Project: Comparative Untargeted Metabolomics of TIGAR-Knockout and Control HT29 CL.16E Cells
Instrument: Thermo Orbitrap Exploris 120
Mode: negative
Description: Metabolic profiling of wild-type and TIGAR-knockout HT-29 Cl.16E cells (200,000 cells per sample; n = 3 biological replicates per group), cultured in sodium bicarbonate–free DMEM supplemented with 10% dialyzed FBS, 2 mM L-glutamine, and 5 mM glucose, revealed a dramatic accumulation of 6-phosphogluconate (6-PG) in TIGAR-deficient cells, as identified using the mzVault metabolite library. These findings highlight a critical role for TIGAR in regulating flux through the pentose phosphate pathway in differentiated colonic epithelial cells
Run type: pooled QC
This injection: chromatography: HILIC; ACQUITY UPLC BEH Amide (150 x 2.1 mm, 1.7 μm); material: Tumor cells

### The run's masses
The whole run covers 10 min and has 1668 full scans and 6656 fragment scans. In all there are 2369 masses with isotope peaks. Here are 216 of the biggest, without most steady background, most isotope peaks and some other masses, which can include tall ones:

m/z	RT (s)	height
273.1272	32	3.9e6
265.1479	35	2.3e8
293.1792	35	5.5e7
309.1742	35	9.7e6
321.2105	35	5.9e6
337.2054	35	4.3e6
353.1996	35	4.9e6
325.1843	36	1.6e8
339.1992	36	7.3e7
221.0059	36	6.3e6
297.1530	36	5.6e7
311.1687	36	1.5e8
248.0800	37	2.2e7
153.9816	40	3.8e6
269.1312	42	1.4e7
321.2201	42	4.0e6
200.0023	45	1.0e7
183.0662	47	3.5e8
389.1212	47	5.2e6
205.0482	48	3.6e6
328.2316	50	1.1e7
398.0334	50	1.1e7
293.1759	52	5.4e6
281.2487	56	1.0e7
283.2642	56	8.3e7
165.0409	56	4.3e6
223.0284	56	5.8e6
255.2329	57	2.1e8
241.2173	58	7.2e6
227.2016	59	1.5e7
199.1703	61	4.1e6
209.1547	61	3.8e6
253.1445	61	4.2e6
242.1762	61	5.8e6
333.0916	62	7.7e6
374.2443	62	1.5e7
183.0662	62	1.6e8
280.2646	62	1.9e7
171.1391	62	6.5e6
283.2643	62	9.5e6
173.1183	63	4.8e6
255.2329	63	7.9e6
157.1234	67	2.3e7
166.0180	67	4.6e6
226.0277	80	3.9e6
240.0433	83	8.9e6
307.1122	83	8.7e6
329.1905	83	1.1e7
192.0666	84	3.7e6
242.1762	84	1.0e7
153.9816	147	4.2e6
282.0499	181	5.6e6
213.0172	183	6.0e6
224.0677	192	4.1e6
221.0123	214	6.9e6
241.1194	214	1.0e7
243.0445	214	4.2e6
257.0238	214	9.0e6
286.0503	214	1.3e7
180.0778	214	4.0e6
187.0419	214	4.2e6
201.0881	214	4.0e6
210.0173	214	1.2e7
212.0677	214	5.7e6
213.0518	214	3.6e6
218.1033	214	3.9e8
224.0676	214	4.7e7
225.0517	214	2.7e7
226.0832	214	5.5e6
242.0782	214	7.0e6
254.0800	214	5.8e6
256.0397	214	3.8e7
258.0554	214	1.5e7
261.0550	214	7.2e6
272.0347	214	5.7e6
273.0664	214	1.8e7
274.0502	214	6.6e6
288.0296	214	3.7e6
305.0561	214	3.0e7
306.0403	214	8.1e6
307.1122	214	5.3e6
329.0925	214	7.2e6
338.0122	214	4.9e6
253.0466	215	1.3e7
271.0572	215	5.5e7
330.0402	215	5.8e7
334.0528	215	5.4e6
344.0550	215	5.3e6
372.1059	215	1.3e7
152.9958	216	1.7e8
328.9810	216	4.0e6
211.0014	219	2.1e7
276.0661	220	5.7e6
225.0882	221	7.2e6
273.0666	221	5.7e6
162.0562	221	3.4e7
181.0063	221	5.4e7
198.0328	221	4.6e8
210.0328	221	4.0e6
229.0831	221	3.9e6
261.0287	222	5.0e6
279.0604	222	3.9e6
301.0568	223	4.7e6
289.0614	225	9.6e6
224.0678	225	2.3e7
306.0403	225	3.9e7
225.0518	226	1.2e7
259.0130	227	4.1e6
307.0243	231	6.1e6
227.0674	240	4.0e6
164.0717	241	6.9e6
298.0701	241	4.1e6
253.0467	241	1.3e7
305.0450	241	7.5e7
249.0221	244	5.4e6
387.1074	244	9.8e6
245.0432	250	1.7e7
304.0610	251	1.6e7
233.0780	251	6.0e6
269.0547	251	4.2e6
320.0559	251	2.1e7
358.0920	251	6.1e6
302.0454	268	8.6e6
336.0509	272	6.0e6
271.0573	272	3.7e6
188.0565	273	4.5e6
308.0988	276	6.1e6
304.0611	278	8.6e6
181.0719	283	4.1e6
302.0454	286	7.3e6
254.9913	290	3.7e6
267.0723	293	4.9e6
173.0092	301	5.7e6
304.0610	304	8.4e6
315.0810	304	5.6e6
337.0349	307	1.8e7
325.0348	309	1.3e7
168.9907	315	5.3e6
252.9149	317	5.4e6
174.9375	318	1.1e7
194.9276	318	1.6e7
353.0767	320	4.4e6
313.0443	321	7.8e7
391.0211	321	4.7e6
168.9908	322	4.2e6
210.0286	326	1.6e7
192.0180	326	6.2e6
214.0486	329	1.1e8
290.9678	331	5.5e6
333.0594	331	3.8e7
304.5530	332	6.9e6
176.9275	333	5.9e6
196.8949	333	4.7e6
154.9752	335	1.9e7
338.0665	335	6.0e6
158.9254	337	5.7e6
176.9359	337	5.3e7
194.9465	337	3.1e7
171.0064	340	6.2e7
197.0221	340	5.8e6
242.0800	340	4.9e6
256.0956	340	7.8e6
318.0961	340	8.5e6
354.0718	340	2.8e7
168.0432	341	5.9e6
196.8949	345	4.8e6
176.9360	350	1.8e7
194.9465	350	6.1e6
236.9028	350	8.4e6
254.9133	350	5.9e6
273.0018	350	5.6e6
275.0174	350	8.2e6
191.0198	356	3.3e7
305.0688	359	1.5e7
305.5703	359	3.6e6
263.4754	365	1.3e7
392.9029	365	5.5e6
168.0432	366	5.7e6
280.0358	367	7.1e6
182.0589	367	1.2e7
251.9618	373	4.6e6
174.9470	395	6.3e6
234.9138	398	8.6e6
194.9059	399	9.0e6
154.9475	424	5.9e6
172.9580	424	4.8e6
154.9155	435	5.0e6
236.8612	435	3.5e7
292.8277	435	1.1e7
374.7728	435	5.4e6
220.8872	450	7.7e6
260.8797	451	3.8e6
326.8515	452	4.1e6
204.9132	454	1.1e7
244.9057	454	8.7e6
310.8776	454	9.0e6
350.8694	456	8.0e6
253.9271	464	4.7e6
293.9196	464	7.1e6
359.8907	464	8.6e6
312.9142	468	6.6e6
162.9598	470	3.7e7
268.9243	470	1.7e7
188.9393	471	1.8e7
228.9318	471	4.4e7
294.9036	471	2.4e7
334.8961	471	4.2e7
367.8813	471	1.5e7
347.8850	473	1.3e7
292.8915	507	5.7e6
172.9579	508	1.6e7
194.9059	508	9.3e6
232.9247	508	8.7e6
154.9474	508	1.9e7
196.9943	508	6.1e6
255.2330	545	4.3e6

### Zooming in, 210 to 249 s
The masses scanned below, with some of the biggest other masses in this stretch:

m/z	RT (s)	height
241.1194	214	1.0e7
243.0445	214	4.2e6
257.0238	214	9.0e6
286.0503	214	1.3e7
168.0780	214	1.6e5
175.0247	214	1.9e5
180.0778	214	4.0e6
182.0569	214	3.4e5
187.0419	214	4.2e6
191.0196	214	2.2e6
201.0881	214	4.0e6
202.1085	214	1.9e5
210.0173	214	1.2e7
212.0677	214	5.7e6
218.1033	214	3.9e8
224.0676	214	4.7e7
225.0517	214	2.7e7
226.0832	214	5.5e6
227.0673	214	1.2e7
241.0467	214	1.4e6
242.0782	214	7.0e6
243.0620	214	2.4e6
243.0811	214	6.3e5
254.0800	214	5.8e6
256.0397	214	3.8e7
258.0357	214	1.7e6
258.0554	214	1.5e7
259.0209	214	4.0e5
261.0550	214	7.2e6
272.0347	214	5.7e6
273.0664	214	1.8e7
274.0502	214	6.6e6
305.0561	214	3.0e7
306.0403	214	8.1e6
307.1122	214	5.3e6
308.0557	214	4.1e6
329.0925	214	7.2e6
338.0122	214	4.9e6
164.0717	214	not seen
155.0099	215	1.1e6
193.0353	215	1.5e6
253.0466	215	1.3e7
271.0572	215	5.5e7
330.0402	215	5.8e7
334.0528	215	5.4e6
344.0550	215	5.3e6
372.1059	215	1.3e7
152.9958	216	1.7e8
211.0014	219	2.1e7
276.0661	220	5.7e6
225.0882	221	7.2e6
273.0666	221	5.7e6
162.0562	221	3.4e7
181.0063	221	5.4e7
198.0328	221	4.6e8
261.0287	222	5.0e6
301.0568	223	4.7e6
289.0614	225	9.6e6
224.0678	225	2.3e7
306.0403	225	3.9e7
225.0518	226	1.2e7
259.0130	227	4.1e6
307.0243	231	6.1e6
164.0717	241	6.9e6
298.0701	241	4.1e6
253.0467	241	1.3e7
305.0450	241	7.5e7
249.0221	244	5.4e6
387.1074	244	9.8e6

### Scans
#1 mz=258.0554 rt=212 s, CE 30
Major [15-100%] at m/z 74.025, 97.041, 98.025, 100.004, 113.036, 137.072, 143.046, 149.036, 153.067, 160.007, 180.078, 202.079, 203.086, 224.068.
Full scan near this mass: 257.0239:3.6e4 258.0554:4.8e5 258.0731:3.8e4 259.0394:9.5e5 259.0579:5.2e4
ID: C9H12N3O4S-; most likely C9H13N3O4S as [M-H]-. No structure assigned. Confidence 0.99. Class: Carboxylic acids and derivatives.
Peak formulas, by exact mass: 224.068 = C9H10N3O4- (H2S lost) | 180.078 = C8H10N3O2- (CH2O2S lost) | 160.007 = C5H6NO3S- (C4H6N2O lost) | 153.067 = C7H9N2O2- | 149.036 = C7H5N2O2- | 143.046 = C5H7N2O3- | 137.072 = C7H9N2O- | 113.036 = C4H5N2O2- | 100.004 = C3H2NO3- | 98.025 = C4H4NO2- | 97.041 = C4H5N2O- | 74.025 = C2H4NO2-

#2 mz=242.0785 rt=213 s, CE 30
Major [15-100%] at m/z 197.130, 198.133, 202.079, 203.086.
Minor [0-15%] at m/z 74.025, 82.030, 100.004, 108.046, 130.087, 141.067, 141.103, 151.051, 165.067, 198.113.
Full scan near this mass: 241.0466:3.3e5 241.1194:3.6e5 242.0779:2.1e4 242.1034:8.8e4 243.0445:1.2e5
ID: Composition C9H12N3O5-; not identified further. This ion alone may not settle the call. Much of the strong signal is not assigned to this ion. The spectrum may be mixed.

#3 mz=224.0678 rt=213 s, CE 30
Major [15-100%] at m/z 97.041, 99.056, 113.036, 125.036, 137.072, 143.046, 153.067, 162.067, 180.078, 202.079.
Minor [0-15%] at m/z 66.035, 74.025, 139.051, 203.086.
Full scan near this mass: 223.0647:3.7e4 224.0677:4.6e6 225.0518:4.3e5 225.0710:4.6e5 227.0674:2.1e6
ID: Composition C9H10N3O4-; not identified further. Confidence 0.99. Class: Carboxylic acids and derivatives.
Peak formulas, by exact mass: 180.078 = C8H10N3O2- (CO2 lost) | 162.067 = C8H8N3O- (CH2O3 lost) | 153.067 = C7H9N2O2- (C2HNO2 lost) | 143.046 = C5H7N2O3- (C4H3NO lost) | 139.051 = C6H7N2O2- (C3H3NO2 lost) | 137.072 = C7H9N2O- (C2HNO3 lost) | 125.036 = C5H5N2O2- (C4H5NO2 lost) | 113.036 = C4H5N2O2- | 99.056 = C4H7N2O- | 97.041 = C4H5N2O- | 74.025 = C2H4NO2- | 66.035 = C4H4N-

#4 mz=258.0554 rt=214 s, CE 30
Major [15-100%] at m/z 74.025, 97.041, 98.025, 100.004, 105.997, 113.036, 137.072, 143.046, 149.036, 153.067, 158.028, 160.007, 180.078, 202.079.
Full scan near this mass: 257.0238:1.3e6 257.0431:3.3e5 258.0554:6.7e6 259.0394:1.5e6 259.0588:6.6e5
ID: Composition C9H12N3O4S-; not identified further. Confidence 1.00. Class: Carboxylic acids and derivatives.
Peak formulas, by exact mass: 180.078 = C8H10N3O2- (CH2O2S lost) | 160.007 = C5H6NO3S- (C4H6N2O lost) | 158.028 = C6H8NO2S- | 153.067 = C7H9N2O2- | 149.036 = C7H5N2O2- | 143.046 = C5H7N2O3- | 137.072 = C7H9N2O- | 113.036 = C4H5N2O2- | 105.997 = C2H4NO2S- | 100.004 = C3H2NO3- | 98.025 = C4H4NO2- | 97.041 = C4H5N2O- | 74.025 = C2H4NO2-

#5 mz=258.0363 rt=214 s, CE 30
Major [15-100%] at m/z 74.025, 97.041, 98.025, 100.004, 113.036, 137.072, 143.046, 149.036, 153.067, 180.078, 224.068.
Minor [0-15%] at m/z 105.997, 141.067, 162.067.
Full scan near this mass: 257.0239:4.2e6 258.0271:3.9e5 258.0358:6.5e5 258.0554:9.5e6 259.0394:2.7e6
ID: By mass alone: 143.046 C5H7N2O3-, 113.036 C4H5N2O2-, 100.004 C3H2NO3-, 98.025 C4H4NO2-, 97.041 C4H5N2O-, 74.025 C2H4NO2-. Often a marker: 74.025 (glycinate); isomers are possible. The spectrum may be mixed.

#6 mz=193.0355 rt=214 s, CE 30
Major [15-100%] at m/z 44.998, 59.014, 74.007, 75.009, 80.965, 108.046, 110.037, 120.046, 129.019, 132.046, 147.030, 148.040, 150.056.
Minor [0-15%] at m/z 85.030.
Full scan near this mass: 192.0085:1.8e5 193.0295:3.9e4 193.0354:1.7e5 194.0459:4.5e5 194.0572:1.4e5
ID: Best ion formula, uncertain: C6H9O7-. Much of the strong signal is not assigned to this ion.

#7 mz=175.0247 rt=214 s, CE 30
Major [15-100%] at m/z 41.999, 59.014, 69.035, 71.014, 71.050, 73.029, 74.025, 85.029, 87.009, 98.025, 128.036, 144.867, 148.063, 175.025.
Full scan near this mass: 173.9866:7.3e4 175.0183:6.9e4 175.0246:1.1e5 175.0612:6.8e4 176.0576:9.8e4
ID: Best ion formula, uncertain: C6H7O6-. The spectrum may be mixed.

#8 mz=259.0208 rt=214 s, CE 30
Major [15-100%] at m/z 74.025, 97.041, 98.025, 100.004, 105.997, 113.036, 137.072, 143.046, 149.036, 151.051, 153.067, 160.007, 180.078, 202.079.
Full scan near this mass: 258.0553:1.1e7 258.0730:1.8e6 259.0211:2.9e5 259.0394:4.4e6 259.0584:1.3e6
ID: By mass alone: 113.036 C4H5N2O2-, 100.004 C3H2NO3-, 98.025 C4H4NO2-, 97.041 C4H5N2O-, 74.025 C2H4NO2-. Often a marker: 74.025 (glycinate); isomers are possible. The spectrum may be mixed.

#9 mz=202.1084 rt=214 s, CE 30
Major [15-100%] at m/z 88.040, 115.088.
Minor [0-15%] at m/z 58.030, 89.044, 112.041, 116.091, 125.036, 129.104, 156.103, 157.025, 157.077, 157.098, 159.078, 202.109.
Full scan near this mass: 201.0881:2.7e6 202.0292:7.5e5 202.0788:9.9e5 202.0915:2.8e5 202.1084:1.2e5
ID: Composition C9H16NO4-; not identified further. Confidence 0.93. Class: Carboxylic acids and derivatives.
Peak formulas, by exact mass: 202.109 = precursor | 156.103 = C8H14NO2- (CH2O2 lost) | 112.041 = C5H6NO2- (C4H10O2 lost) | 88.040 = C3H6NO2- | 58.030 = C2H4NO-

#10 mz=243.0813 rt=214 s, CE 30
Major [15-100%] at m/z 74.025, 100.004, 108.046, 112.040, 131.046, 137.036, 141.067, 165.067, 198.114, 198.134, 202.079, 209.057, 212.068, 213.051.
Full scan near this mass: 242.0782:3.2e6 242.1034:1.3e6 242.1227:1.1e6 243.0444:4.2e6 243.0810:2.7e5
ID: Best ion formula, uncertain: C9H12N3O5-. What was isolated is the M+1 isotope of that ion. Confidence 0.70. The spectrum may be mixed.

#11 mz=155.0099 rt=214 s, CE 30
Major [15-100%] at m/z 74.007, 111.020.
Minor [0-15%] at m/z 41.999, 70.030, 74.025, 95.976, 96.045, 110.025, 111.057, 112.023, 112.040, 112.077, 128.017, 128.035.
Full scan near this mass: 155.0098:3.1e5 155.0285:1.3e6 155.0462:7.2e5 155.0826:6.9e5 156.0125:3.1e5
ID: Neutral losses: CO2 to 111.020. By mass alone: 111.020 C4H3N2O2-. The spectrum may be mixed.

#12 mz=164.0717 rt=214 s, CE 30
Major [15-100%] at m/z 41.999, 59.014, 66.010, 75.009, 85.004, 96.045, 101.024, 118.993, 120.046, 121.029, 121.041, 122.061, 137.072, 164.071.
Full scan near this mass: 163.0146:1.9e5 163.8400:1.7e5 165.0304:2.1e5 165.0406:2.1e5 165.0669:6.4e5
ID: C9H10NO2-; most likely C9H11NO2 as [M-H]-. No structure assigned.

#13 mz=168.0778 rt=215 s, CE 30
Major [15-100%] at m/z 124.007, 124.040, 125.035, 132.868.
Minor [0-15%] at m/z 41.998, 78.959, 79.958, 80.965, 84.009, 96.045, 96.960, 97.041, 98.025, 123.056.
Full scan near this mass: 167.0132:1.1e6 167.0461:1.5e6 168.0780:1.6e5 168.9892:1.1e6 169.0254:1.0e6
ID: Composition C7H10N3O2-; not identified further. This scan alone may not settle the call. Much of the strong signal is not assigned to this ion. The spectrum may be mixed.

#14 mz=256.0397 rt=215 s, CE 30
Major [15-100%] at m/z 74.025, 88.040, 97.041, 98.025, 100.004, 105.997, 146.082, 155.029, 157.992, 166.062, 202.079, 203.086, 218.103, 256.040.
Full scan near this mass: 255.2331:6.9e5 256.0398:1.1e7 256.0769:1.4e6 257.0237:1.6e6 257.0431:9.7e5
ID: C9H10N3O4S-; most likely C9H11N3O4S as [M-H]-. No structure assigned. Confidence 0.92. Class: Carboxylic acids and derivatives.
Peak formulas, by exact mass: 256.040 = precursor | 166.062 = C7H8N3O2- (C2H2O2S lost) | 157.992 = C5H4NO3S- (C4H6N2O lost) | 155.029 = C6H7N2OS- | 105.997 = C2H4NO2S- | 100.004 = C3H2NO3- | 98.025 = C4H4NO2- | 97.041 = C4H5N2O- | 88.040 = C3H6NO2- | 74.025 = C2H4NO2-

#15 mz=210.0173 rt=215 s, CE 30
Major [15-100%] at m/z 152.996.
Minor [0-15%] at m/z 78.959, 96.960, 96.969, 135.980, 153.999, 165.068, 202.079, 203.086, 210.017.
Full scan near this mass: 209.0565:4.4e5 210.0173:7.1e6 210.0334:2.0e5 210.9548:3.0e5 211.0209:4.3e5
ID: Composition C5H9NO6P-; not identified further. Confidence 0.95.
Peak formulas, by exact mass: 210.017 = precursor | 152.996 = C3H6O5P- (C2H3NO lost) | 135.980 = C2H3NO4P- (C3H6O2 lost) | 78.959 = O3P-

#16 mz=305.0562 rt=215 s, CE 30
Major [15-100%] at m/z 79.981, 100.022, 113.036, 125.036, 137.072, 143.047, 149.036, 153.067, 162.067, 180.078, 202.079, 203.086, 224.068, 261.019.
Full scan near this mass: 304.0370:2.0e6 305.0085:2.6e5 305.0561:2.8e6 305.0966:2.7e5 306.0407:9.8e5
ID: By mass alone: 153.067 C7H9N2O2-, 143.047 C5H7N2O3-, 137.072 C7H9N2O-, 125.036 C5H5N2O2-, 113.036 C4H5N2O2-.

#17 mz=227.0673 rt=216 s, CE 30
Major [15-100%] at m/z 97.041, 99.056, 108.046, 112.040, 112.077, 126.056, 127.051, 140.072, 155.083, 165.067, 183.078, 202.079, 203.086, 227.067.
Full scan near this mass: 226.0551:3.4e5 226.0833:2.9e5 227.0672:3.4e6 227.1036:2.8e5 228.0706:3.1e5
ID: Composition C9H11N2O5-; not identified further. Confidence 0.99. Class: Carboxylic acids and derivatives.
Peak formulas, by exact mass: 227.067 = precursor | 183.078 = C8H11N2O3- (CO2 lost) | 165.067 = C8H9N2O2- (CH2O3 lost) | 155.083 = C7H11N2O2- (C2O3 lost) | 140.072 = C7H10NO2- (C2HNO3 lost) | 127.051 = C5H7N2O2- | 126.056 = C6H8NO2- | 112.077 = C6H10NO- | 112.040 = C5H6NO2- | 108.046 = C6H6NO- | 99.056 = C4H7N2O- | 97.041 = C4H5N2O-

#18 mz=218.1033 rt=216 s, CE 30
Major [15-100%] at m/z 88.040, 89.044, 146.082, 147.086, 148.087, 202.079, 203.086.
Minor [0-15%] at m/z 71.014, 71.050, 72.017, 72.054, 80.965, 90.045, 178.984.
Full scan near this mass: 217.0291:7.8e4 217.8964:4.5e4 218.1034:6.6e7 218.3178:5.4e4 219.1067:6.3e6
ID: [M-H]- of C9H17NO5; best candidate, uncertain: pantothenic acid, CC(C)(CO)C(O)C(=O)NCCC(=O)O. Much of the strong signal is not assigned to this ion.

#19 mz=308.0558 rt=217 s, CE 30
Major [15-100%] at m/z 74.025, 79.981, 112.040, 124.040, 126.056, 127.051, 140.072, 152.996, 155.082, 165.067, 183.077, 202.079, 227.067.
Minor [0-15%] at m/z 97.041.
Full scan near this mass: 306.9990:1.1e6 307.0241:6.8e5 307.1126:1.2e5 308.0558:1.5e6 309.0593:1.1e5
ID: C9H14N3O7S-; most likely C7H11N3O5S as [M+CH3COO]-. No structure assigned. This ion alone may not settle the call. Confidence 0.74.
Peak formulas, by exact mass: 227.067 = C9H11N2O5- (H3NO2S lost) | 183.077 = C8H11N2O3- | 165.067 = C8H9N2O2- | 155.082 = C7H11N2O2- | 140.072 = C7H10NO2- | 127.051 = C5H7N2O2- | 126.056 = C6H8NO2- | 124.040 = C6H6NO2- | 112.040 = C5H6NO2- | 97.041 = C4H5N2O- | 74.025 = C2H4NO2-

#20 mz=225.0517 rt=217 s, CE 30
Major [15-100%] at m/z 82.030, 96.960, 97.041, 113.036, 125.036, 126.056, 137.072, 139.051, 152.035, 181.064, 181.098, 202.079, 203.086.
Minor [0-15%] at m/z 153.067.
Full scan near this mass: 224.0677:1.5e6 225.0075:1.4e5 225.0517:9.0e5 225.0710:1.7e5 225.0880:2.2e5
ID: Best ion formula, uncertain: C9H9N2O5-.

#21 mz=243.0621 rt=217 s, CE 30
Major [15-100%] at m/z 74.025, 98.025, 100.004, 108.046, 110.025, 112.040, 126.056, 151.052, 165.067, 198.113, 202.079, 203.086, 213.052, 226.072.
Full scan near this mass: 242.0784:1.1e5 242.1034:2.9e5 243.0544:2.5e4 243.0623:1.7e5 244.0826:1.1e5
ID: Best ion formula, uncertain: C9H11N2O6-. Confidence 0.65. The spectrum may be mixed.
Peak formulas, by exact mass: 213.052 = C8H9N2O5- (CH2O lost) | 165.067 = C8H9N2O2- (CH2O4 lost) | 151.052 = C7H7N2O2- (C2H4O4 lost) | 126.056 = C6H8NO2- | 112.040 = C5H6NO2- | 110.025 = C5H4NO2- | 108.046 = C6H6NO- | 100.004 = C3H2NO3- | 98.025 = C4H4NO2- | 74.025 = C2H4NO2-

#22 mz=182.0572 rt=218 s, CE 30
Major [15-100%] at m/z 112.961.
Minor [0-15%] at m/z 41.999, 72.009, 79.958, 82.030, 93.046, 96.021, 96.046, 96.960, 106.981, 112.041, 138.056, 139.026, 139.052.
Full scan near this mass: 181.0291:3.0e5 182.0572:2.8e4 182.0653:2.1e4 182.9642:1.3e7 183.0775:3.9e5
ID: Best ion formula, uncertain: C7H8N3O3-. This ion alone may not settle the call. Much of the strong signal is not assigned to this ion. The spectrum may be mixed.

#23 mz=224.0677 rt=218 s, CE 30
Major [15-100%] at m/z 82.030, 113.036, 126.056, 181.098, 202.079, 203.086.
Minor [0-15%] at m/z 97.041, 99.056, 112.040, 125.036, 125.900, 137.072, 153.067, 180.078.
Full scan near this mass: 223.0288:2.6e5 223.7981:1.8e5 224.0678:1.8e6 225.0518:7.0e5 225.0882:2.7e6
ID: C9H10N3O4-; most likely C9H11N3O4 as [M-H]-. No structure assigned. Much of the strong signal is not assigned to this ion.

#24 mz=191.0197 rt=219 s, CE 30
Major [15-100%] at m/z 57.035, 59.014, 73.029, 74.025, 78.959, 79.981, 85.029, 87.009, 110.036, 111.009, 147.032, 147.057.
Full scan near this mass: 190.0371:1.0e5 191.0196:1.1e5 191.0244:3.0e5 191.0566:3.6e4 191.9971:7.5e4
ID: Composition C6H7O7-; not identified further. The spectrum may be mixed.

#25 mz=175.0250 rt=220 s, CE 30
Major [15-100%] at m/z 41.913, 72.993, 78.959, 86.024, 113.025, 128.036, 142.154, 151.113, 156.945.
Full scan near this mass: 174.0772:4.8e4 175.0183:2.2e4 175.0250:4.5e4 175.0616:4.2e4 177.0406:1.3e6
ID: Best ion formula, uncertain: C6H7O6-. This scan alone may not settle the call. Much of the strong signal is not assigned to this ion. The spectrum may be mixed.

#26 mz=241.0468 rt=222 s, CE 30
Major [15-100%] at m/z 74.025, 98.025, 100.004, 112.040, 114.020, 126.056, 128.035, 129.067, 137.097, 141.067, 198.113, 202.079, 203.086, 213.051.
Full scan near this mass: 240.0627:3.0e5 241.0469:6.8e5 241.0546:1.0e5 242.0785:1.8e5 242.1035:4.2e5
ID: Composition C9H9N2O6-; not identified further. This scan alone may not settle the call. Confidence 0.96.
Peak formulas, by exact mass: 213.051 = C8H9N2O5- (CO lost) | 141.067 = C6H9N2O2- (C3O4 lost) | 128.035 = C5H6NO3- | 126.056 = C6H8NO2- | 114.020 = C4H4NO3- | 112.040 = C5H6NO2- | 100.004 = C3H2NO3- | 98.025 = C4H4NO2- | 74.025 = C2H4NO2-

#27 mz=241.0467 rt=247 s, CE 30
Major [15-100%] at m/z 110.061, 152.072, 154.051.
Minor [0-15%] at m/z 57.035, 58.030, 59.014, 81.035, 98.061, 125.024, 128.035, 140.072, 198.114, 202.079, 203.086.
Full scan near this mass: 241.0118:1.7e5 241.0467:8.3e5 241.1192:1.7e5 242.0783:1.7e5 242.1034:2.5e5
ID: By mass alone: 154.051 C7H8NO3-, 128.035 C5H6NO3-, 125.024 C6H5O3-, 110.061 C6H8NO-, 98.061 C5H8NO-, 81.035 C5H5O-, 59.014 C2H3O2-, 58.030 C2H4NO-, 57.035 C3H5O-.

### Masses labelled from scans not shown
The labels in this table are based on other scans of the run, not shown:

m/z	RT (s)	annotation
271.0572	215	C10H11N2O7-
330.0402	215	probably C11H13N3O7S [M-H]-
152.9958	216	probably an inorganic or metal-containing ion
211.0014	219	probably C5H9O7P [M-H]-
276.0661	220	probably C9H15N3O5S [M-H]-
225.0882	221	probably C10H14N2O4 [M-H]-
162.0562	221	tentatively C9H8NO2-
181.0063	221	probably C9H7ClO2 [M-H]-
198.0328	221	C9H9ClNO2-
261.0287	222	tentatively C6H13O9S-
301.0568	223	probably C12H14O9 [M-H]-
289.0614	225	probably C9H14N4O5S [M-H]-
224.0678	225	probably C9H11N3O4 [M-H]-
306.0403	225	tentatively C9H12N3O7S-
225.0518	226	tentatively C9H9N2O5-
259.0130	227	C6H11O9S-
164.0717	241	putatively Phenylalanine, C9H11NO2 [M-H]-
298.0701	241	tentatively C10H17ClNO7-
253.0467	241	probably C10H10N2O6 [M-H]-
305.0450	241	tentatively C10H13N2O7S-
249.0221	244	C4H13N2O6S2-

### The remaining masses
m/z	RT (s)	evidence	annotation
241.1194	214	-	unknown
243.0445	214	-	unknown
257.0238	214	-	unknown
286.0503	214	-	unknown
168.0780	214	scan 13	probably C7H10N3O2- (the spectrum may be mixed)
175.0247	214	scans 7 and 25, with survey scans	probably an isotope peak of 173.0262, and not the ion that its scan alone suggests
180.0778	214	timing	probably an in-source fragment of the molecule that gives 258.0554 (C9H13N3O4S)
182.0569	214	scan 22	tentatively C7H8N3O3- (the spectrum may be mixed)
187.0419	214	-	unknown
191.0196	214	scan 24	probably C6H7O7- (the spectrum may be mixed)
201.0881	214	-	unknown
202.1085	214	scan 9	C9H16NO4-
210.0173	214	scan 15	C5H9NO6P-
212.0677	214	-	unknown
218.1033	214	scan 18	tentatively pantothenic acid, C9H17NO5 [M-H]- (the spectrum may be mixed)
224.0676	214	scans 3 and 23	probably C9H11N3O4 [M-H]- (the spectrum may be mixed)
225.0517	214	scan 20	tentatively C9H9N2O5-
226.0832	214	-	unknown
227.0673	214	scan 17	C9H11N2O5-
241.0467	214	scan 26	probably C9H9N2O6-
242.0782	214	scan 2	probably C9H12N3O5- (the spectrum may be mixed)
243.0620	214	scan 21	tentatively C9H11N2O6- (the spectrum may be mixed)
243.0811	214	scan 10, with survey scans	probably an isotope peak of 242.0782
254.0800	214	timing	probably [M+Cl]- of the molecule that gives 218.1033 (tentatively pantothenic acid)
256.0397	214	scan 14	probably C9H11N3O4S [M-H]-
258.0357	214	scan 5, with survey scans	probably an isotope peak of 256.0397
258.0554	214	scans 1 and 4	probably C9H13N3O4S [M-H]-
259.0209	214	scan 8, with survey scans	probably an isotope peak of 257.0238
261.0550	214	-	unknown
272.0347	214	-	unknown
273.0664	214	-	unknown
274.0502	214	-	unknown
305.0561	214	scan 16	unknown
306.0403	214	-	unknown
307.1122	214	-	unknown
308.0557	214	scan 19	probably C7H11N3O5S [M+CH3COO]-
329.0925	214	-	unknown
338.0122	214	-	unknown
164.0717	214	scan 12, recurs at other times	probably C9H11NO2 [M-H]- (not in the survey scan, so doubtful) (perhaps background, or a peak's tail)
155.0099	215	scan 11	unknown
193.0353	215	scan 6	tentatively C6H9O7- (the spectrum may be mixed)
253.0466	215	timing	probably [M-H-H2O]- of the molecule that gives 271.0572 (C10H12N2O7)
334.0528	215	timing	probably [M+NO3]- of the molecule that gives 271.0572 (C10H12N2O7)
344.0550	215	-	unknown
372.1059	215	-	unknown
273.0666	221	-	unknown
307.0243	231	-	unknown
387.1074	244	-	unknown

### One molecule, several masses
- At 214 s, 2 masses probably come from one molecule, tentatively pantothenic acid (C9H17NO5): 218.1033 [M-H]- and 254.0800 [M+Cl]-.
- At 214 s, 2 masses probably come from one molecule, C9H13N3O4S: 258.0554 [M-H]- and 180.0778 fragment.
- At 215 s, 3 masses probably come from one molecule, C10H12N2O7: 271.0572 [M-H]-, 334.0528 [M+NO3]- and 253.0466 [M-H-H2O]-.